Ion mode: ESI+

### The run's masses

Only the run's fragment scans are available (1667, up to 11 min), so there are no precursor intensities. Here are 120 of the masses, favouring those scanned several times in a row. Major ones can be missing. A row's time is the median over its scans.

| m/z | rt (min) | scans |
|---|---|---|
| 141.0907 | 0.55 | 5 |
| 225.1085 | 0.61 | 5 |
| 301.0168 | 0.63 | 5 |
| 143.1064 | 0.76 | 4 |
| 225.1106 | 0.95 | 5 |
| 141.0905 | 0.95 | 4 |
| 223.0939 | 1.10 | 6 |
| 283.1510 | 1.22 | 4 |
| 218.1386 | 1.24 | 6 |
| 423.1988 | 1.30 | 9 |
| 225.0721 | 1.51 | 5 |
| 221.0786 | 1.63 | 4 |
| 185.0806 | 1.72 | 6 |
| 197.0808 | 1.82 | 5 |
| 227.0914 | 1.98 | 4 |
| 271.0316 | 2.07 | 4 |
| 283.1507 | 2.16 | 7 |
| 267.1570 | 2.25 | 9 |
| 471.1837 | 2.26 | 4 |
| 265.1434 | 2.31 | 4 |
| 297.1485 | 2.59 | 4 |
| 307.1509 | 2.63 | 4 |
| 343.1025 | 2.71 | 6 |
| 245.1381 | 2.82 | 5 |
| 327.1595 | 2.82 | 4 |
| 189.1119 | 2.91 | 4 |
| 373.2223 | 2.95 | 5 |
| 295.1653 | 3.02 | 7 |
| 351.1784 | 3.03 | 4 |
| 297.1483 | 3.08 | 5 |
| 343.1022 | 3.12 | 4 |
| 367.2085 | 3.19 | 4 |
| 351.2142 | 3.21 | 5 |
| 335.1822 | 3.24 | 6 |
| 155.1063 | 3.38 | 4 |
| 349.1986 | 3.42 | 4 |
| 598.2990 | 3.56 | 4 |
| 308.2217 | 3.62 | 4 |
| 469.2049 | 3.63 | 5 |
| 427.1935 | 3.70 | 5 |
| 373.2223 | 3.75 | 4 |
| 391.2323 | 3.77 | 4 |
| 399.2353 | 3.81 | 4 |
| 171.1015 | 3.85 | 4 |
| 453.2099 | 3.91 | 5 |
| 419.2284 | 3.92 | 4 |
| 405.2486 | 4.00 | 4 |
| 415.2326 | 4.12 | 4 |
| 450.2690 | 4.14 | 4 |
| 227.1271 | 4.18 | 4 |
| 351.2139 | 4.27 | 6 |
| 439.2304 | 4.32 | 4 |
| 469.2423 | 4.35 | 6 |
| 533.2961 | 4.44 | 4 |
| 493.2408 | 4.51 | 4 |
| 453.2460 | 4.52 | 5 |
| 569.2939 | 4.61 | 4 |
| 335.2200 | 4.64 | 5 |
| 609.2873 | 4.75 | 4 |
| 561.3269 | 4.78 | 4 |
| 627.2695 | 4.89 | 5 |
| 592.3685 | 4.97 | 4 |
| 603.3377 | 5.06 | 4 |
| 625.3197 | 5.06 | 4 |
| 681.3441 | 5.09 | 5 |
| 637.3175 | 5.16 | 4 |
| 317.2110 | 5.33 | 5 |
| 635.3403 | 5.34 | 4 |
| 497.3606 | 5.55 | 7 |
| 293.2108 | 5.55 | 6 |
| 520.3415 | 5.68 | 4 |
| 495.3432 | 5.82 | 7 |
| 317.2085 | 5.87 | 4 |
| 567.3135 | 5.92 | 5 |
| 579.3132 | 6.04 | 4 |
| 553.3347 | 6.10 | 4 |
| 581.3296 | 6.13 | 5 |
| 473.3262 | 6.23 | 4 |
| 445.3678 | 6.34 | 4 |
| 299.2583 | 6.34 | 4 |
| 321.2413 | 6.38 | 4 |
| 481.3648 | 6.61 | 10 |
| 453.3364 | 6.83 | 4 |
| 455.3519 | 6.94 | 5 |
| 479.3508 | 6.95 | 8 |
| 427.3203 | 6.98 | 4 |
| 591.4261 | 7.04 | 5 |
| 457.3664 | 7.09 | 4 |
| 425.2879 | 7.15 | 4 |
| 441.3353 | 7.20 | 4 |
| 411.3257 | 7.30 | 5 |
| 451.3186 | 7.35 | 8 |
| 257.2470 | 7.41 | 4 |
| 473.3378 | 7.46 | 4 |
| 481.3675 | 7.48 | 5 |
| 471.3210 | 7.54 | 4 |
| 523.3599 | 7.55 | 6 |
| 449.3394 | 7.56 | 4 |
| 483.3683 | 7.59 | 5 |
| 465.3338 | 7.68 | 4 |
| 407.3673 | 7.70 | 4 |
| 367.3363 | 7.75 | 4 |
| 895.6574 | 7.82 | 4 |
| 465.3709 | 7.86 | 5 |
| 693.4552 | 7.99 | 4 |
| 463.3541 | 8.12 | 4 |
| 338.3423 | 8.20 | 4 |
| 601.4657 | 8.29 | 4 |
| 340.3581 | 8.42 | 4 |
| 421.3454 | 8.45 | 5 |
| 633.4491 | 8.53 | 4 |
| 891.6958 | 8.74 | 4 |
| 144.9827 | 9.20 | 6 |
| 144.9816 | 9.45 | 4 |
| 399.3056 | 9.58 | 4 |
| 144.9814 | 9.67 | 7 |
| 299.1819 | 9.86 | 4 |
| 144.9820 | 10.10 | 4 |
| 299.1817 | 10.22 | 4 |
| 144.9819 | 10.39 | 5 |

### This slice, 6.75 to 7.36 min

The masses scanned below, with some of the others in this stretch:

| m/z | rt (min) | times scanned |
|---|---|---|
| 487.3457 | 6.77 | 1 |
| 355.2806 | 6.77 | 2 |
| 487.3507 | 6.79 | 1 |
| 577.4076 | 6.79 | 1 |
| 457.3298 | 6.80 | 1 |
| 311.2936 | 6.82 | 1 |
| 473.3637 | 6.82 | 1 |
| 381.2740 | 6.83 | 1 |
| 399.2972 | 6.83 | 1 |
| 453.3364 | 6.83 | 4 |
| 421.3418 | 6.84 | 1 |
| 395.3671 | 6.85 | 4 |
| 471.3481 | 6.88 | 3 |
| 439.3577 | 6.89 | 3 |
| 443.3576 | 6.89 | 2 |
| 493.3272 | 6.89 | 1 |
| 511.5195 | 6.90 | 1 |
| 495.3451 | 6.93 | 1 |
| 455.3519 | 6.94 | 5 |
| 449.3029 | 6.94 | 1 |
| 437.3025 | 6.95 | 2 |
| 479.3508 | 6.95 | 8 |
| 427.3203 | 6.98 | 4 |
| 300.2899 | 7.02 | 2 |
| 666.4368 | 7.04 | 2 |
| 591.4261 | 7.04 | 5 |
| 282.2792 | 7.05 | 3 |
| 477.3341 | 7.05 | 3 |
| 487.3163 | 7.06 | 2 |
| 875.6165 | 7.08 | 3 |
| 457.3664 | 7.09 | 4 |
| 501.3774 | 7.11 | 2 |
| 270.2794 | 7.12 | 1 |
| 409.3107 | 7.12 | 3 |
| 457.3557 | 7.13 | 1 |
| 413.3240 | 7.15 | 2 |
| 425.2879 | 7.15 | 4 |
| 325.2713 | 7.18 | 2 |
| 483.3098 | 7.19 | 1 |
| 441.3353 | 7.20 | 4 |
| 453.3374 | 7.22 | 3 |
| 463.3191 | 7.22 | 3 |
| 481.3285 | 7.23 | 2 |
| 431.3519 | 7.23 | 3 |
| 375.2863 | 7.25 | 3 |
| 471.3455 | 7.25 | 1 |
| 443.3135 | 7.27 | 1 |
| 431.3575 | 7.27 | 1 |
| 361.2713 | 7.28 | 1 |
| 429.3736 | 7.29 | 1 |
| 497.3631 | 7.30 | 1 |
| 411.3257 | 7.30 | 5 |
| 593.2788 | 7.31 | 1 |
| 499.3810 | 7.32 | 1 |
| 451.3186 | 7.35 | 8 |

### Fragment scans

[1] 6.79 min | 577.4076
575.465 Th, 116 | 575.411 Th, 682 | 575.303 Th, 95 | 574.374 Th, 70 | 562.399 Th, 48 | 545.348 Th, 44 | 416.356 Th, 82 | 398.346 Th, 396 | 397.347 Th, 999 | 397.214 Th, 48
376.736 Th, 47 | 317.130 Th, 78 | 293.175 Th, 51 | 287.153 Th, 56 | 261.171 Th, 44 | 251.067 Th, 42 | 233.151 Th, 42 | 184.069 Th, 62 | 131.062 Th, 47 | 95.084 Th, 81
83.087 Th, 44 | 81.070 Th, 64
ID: Ion formula probably C34H57O7+. This scan alone may not settle the call.

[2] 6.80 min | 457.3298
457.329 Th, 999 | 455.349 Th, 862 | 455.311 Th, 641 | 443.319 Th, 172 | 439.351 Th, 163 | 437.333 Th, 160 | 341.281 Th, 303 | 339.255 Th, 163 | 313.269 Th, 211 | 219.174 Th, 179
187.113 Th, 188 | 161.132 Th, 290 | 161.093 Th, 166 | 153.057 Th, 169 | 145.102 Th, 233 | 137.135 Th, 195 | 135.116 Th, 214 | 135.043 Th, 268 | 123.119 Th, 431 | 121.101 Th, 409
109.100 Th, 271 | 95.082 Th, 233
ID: Fragments with one fitting formula: 161.132 C12H17+, 121.101 C9H13+, 109.100 C8H13+. No confident formula. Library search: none.

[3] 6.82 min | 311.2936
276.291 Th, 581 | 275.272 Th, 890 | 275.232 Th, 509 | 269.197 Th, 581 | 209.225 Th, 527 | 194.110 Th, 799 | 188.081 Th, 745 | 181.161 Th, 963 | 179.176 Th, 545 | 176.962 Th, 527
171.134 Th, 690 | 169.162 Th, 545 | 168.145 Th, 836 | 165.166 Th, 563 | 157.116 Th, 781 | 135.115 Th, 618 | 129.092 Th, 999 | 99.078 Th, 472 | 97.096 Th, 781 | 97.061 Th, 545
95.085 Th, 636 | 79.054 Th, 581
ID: Ion formula probably C20H39O2+. This scan alone may not settle the call.

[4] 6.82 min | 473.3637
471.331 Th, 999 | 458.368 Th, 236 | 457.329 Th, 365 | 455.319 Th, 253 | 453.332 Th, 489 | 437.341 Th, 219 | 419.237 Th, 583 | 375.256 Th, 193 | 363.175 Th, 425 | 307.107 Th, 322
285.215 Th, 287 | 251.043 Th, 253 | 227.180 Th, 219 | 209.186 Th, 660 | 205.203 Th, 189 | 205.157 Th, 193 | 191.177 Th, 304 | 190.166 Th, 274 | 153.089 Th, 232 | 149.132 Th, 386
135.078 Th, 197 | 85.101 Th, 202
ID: Ion formula probably C30H49O4+. Much of the strong signal is not assigned to this ion.

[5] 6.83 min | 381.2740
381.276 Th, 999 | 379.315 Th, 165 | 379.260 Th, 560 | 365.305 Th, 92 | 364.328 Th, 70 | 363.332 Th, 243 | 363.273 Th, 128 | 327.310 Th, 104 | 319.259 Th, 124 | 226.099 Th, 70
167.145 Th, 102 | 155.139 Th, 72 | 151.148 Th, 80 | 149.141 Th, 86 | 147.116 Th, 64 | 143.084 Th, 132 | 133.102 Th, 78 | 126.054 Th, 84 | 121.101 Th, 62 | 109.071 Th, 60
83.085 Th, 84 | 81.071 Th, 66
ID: Fragments with one fitting formula: 151.148 C11H19+, 147.116 C11H15+, 121.101 C9H13+, 83.085 C6H11+. No confident formula. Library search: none.

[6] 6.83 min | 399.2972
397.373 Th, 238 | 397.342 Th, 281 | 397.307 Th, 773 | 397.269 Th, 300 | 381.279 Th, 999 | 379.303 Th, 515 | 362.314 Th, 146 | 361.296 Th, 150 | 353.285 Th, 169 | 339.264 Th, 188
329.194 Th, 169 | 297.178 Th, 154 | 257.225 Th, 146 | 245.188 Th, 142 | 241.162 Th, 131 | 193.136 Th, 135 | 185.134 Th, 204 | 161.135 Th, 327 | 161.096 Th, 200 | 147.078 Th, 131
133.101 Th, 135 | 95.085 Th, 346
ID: Fragments with one fitting formula: 133.101 C10H13+, 95.085 C7H11+. No confident formula. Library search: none.

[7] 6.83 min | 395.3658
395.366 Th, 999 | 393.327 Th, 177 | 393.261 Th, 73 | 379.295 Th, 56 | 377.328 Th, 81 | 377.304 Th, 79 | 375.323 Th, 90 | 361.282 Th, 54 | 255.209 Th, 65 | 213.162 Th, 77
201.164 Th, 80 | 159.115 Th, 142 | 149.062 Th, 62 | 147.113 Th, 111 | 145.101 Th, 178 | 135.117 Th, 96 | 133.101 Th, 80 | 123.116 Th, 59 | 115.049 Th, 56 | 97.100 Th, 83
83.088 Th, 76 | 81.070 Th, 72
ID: Ion formula probably C29H47+. This scan alone may not settle the call.

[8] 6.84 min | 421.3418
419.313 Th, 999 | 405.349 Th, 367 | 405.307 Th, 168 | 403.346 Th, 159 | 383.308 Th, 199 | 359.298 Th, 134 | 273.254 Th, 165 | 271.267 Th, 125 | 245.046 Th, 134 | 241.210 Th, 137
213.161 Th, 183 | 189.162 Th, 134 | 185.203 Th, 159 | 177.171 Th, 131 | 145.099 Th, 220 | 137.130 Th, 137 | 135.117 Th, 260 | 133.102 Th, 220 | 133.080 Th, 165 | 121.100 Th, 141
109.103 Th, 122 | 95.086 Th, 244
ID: Fragments with one fitting formula: 135.117 C10H15+, 121.100 C9H13+, 95.086 C7H11+. No confident formula. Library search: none.

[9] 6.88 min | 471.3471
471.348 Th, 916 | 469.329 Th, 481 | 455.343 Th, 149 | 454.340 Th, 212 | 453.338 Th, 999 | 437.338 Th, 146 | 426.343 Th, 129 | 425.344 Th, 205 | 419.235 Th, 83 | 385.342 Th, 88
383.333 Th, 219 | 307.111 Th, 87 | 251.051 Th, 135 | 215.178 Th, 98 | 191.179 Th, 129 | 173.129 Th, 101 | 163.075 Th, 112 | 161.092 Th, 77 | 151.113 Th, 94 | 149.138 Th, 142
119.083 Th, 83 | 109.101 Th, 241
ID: Ion formula C30H47O4+; adduct and structure open.

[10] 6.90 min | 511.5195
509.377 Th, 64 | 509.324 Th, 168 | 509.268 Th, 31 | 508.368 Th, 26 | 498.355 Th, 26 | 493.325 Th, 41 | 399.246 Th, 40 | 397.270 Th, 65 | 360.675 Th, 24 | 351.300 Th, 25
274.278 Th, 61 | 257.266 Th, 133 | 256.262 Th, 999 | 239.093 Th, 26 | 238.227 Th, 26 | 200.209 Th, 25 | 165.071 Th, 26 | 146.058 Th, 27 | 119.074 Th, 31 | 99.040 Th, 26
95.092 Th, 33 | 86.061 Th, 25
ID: Ion formula probably C32H67N2O2+. (p = 0.62).
Fragment ions: m/z 256.262 C16H34NO+

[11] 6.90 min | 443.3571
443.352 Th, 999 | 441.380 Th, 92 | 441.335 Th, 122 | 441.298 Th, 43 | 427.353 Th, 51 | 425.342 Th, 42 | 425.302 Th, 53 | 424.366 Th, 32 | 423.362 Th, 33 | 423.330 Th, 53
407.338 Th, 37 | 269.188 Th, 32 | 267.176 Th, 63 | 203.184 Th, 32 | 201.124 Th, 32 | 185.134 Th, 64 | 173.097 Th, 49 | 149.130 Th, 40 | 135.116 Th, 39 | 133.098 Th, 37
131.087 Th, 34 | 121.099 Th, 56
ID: Fragments with one fitting formula: 135.116 C10H15+. No confident formula. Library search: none.

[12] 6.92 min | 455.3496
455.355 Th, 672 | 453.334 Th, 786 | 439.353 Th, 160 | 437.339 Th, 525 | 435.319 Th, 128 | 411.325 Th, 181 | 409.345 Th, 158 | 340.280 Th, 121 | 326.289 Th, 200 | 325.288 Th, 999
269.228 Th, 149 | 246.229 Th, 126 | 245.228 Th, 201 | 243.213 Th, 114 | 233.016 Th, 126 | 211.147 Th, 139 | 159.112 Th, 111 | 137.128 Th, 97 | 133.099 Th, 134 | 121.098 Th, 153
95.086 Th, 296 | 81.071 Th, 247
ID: Mass differences fit H2O to 437.339, CH2O2 to 409.345. Fragments with one fitting formula: 159.112 C7H15N2O2+, 95.086 C7H11+. Tentative formulas, best first: C28H48NaO3+, score 0.13; C26H43N6O+, score 0.13. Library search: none.

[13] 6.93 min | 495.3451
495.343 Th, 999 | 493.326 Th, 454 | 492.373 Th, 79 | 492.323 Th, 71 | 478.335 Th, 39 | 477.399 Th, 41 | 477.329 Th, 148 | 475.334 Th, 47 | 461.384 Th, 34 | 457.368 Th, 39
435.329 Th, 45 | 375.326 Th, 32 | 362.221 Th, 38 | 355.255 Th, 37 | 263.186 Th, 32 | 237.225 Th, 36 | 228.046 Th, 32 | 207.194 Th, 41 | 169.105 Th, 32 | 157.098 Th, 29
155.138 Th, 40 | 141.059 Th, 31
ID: Ion formula probably C30H48NaO4+.

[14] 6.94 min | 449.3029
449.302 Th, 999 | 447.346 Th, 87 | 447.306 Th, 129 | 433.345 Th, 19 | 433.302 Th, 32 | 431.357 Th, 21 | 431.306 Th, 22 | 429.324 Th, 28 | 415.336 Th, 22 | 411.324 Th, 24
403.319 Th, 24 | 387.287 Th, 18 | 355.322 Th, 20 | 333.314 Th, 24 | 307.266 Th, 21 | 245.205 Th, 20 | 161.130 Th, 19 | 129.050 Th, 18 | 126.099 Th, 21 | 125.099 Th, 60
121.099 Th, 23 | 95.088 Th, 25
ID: Ion formula probably C28H42NaO3+. This ion alone may not settle the call.

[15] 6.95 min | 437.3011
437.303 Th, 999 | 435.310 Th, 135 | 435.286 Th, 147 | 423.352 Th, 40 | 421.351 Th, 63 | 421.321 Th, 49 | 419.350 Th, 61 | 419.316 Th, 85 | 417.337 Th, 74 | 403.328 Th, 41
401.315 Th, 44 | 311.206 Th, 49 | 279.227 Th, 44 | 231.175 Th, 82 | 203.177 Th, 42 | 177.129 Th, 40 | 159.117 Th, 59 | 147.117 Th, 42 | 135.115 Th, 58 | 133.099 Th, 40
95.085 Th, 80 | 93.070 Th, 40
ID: Fragments with one fitting formula: 147.117 C11H15+, 95.085 C7H11+, 93.070 C7H9+. No confident formula. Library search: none.

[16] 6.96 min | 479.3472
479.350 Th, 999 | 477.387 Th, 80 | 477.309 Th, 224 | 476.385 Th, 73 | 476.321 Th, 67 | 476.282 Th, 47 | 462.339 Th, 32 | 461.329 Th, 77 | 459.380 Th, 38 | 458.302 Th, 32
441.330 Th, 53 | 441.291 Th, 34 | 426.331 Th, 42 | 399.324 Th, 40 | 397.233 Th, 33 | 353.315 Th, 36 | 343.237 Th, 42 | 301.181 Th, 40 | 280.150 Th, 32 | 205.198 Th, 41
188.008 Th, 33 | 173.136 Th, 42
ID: No confident formula. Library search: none.

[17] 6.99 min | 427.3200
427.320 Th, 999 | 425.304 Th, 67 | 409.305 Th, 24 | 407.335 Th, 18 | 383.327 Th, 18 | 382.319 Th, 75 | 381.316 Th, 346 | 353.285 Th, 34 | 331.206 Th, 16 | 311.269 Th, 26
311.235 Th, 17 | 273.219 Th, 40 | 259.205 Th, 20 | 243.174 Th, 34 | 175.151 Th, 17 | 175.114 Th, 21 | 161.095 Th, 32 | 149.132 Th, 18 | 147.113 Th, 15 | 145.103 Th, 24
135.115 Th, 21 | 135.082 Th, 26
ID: Ion C28H43O3+, likely [M+H]+ of C28H42O3; structure open. (p = 0.73).
Fragment ions: m/z 149.132 C11H17+; m/z 161.095 C11H13O+; m/z 243.174 C17H23O+; m/z 259.205 C18H27O+; m/z 311.235 C22H31O+; m/z 381.316 C27H41O+ (loss of CH2O2); m/z 427.320 C28H43O3+ (precursor)

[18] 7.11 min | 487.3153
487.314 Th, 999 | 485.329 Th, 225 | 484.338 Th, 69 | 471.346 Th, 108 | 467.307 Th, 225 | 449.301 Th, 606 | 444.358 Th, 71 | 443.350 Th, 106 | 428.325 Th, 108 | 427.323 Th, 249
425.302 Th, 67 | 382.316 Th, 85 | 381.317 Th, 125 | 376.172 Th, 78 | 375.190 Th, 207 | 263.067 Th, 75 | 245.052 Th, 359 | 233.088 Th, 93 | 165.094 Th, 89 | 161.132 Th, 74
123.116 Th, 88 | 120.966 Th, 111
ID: Fragments with one fitting formula: 161.132 C12H17+, 123.116 C9H15+. No confident formula. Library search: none.

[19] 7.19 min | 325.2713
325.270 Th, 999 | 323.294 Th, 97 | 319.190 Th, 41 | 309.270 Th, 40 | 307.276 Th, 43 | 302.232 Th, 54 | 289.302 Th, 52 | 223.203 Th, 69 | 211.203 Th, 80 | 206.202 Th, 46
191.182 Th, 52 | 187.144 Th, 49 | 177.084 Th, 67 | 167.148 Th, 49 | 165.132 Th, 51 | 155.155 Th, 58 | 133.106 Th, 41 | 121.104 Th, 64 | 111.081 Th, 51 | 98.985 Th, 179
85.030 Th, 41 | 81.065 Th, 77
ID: Ion formula C18H38NaO3+; adduct and structure open. This ion alone may not settle the call.

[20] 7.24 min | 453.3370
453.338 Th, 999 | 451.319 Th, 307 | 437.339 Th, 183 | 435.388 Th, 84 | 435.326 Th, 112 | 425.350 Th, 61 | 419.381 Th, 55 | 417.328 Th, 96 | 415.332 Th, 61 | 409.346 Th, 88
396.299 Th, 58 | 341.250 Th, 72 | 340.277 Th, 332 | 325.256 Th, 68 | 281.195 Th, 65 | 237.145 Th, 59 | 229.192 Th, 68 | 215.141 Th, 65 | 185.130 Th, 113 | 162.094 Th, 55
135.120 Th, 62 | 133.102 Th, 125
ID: Ion formula C30H45O3+; adduct and structure open.

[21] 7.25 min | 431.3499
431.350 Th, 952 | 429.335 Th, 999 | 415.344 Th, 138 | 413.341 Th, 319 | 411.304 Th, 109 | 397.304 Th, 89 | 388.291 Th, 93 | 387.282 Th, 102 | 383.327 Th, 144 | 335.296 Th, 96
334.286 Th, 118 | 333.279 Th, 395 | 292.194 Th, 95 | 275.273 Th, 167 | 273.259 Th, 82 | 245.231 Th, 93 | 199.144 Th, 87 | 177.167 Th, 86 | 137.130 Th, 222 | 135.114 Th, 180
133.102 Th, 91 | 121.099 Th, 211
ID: Ion formula C28H47O3+; adduct and structure open. This scan alone may not settle the call.

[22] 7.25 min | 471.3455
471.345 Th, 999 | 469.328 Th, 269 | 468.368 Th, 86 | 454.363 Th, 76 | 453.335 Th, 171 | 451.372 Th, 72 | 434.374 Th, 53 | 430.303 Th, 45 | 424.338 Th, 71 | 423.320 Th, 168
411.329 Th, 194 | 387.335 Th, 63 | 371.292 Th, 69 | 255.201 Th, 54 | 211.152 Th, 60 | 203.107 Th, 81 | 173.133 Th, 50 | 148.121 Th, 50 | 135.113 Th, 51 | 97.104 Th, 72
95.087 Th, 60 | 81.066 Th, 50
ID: Ion formula probably C30H47O4+. This scan alone may not settle the call.

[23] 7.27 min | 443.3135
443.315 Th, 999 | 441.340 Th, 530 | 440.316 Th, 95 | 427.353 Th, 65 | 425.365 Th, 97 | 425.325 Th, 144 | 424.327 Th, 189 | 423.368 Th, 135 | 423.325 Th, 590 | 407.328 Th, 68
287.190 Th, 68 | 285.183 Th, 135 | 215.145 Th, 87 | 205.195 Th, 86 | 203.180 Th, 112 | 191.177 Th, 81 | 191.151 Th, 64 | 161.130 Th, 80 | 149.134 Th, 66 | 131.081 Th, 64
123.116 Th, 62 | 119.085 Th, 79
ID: Fragments with one fitting formula: 131.081 C5H11N2O2+, 119.085 C9H11+. No confident formula. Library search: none.

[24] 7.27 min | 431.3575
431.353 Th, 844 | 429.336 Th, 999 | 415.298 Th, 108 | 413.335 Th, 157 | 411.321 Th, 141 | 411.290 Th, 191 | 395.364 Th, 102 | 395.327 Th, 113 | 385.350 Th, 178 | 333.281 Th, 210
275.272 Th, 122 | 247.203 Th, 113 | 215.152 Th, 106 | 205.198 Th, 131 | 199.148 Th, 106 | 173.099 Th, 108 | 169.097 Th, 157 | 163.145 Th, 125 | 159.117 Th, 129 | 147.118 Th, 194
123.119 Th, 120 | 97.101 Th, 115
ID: Mass differences fit CH2O2 to 385.350. Fragments with one fitting formula: 159.117 C12H15+, 97.101 C7H13+. No confident formula. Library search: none.

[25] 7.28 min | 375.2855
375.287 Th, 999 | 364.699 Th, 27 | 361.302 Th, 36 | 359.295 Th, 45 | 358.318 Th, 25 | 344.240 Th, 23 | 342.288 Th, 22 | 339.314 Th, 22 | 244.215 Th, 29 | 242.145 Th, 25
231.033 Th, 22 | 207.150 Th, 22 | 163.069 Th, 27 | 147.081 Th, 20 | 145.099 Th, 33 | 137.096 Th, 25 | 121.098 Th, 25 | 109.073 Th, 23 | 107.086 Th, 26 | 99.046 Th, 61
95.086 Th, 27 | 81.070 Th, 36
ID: Ion formula probably C22H40NaO3+. This ion alone may not settle the call.

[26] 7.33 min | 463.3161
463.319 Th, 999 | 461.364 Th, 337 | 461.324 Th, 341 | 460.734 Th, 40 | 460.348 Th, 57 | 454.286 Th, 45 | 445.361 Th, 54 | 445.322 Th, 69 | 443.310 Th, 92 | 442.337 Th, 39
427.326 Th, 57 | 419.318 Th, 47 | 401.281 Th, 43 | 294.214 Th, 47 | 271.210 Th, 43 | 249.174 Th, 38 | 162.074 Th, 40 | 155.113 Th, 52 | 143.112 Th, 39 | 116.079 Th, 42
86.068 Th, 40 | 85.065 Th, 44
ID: Mass differences fit HF to 443.310. No confident formula. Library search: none.

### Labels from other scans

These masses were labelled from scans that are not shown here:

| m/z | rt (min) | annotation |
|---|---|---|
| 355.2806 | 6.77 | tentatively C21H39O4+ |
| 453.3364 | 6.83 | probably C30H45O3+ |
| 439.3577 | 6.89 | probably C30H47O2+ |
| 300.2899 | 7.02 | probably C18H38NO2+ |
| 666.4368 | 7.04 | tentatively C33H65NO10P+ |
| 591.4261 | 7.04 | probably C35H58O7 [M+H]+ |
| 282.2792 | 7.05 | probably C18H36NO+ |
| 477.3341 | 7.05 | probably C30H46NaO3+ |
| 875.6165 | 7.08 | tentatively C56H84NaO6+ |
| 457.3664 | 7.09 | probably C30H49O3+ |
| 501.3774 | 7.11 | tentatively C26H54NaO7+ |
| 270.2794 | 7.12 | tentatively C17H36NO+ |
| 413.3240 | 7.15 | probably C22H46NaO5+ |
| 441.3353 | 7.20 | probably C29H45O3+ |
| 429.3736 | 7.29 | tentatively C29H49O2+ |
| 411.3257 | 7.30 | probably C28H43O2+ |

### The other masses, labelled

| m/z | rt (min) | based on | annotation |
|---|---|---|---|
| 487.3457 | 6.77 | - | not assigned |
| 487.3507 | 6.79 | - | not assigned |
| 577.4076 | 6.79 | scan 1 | tentatively C34H57O7+ |
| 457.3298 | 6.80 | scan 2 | not assigned |
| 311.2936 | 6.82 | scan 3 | tentatively C20H39O2+ |
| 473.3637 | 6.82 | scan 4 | tentatively C30H49O4+ (the spectrum may be mixed) |
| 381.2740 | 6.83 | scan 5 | not assigned |
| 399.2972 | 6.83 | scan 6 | not assigned |
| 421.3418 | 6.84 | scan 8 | not assigned |
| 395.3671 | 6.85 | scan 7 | tentatively C29H47+ |
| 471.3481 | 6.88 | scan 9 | probably C30H47O4+ |
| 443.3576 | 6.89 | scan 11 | not assigned |
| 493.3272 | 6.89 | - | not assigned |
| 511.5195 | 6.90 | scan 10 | tentatively C32H67N2O2+ |
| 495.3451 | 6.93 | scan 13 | tentatively C30H48NaO4+ |
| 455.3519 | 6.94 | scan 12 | not assigned |
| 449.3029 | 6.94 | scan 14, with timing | probably [M+Na]+ of the molecule that gives 427.3203 (C28H42O3) |
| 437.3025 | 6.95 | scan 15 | not assigned |
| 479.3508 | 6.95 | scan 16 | not assigned |
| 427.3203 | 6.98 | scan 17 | probably C28H42O3 [M+H]+ |
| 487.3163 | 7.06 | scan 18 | not assigned |
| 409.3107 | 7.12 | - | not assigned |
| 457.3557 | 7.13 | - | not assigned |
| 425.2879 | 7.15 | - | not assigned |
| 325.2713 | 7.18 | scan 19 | probably C18H38NaO3+ |
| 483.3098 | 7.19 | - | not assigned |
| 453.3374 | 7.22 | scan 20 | probably C30H45O3+ |
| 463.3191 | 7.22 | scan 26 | not assigned |
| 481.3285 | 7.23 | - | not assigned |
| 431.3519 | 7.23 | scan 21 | probably C28H47O3+ |
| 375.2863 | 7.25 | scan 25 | tentatively C22H40NaO3+ |
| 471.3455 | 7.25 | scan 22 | tentatively C30H47O4+ |
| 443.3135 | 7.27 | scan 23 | not assigned |
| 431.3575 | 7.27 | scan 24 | not assigned |
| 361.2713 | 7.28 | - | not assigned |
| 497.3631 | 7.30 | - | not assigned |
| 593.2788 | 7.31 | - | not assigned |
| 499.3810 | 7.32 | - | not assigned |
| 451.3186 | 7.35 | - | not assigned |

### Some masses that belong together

- At 6.98 min, 2 masses probably come from one molecule, C28H42O3: 427.3203 [M+H]+ and 449.3029 [M+Na]+.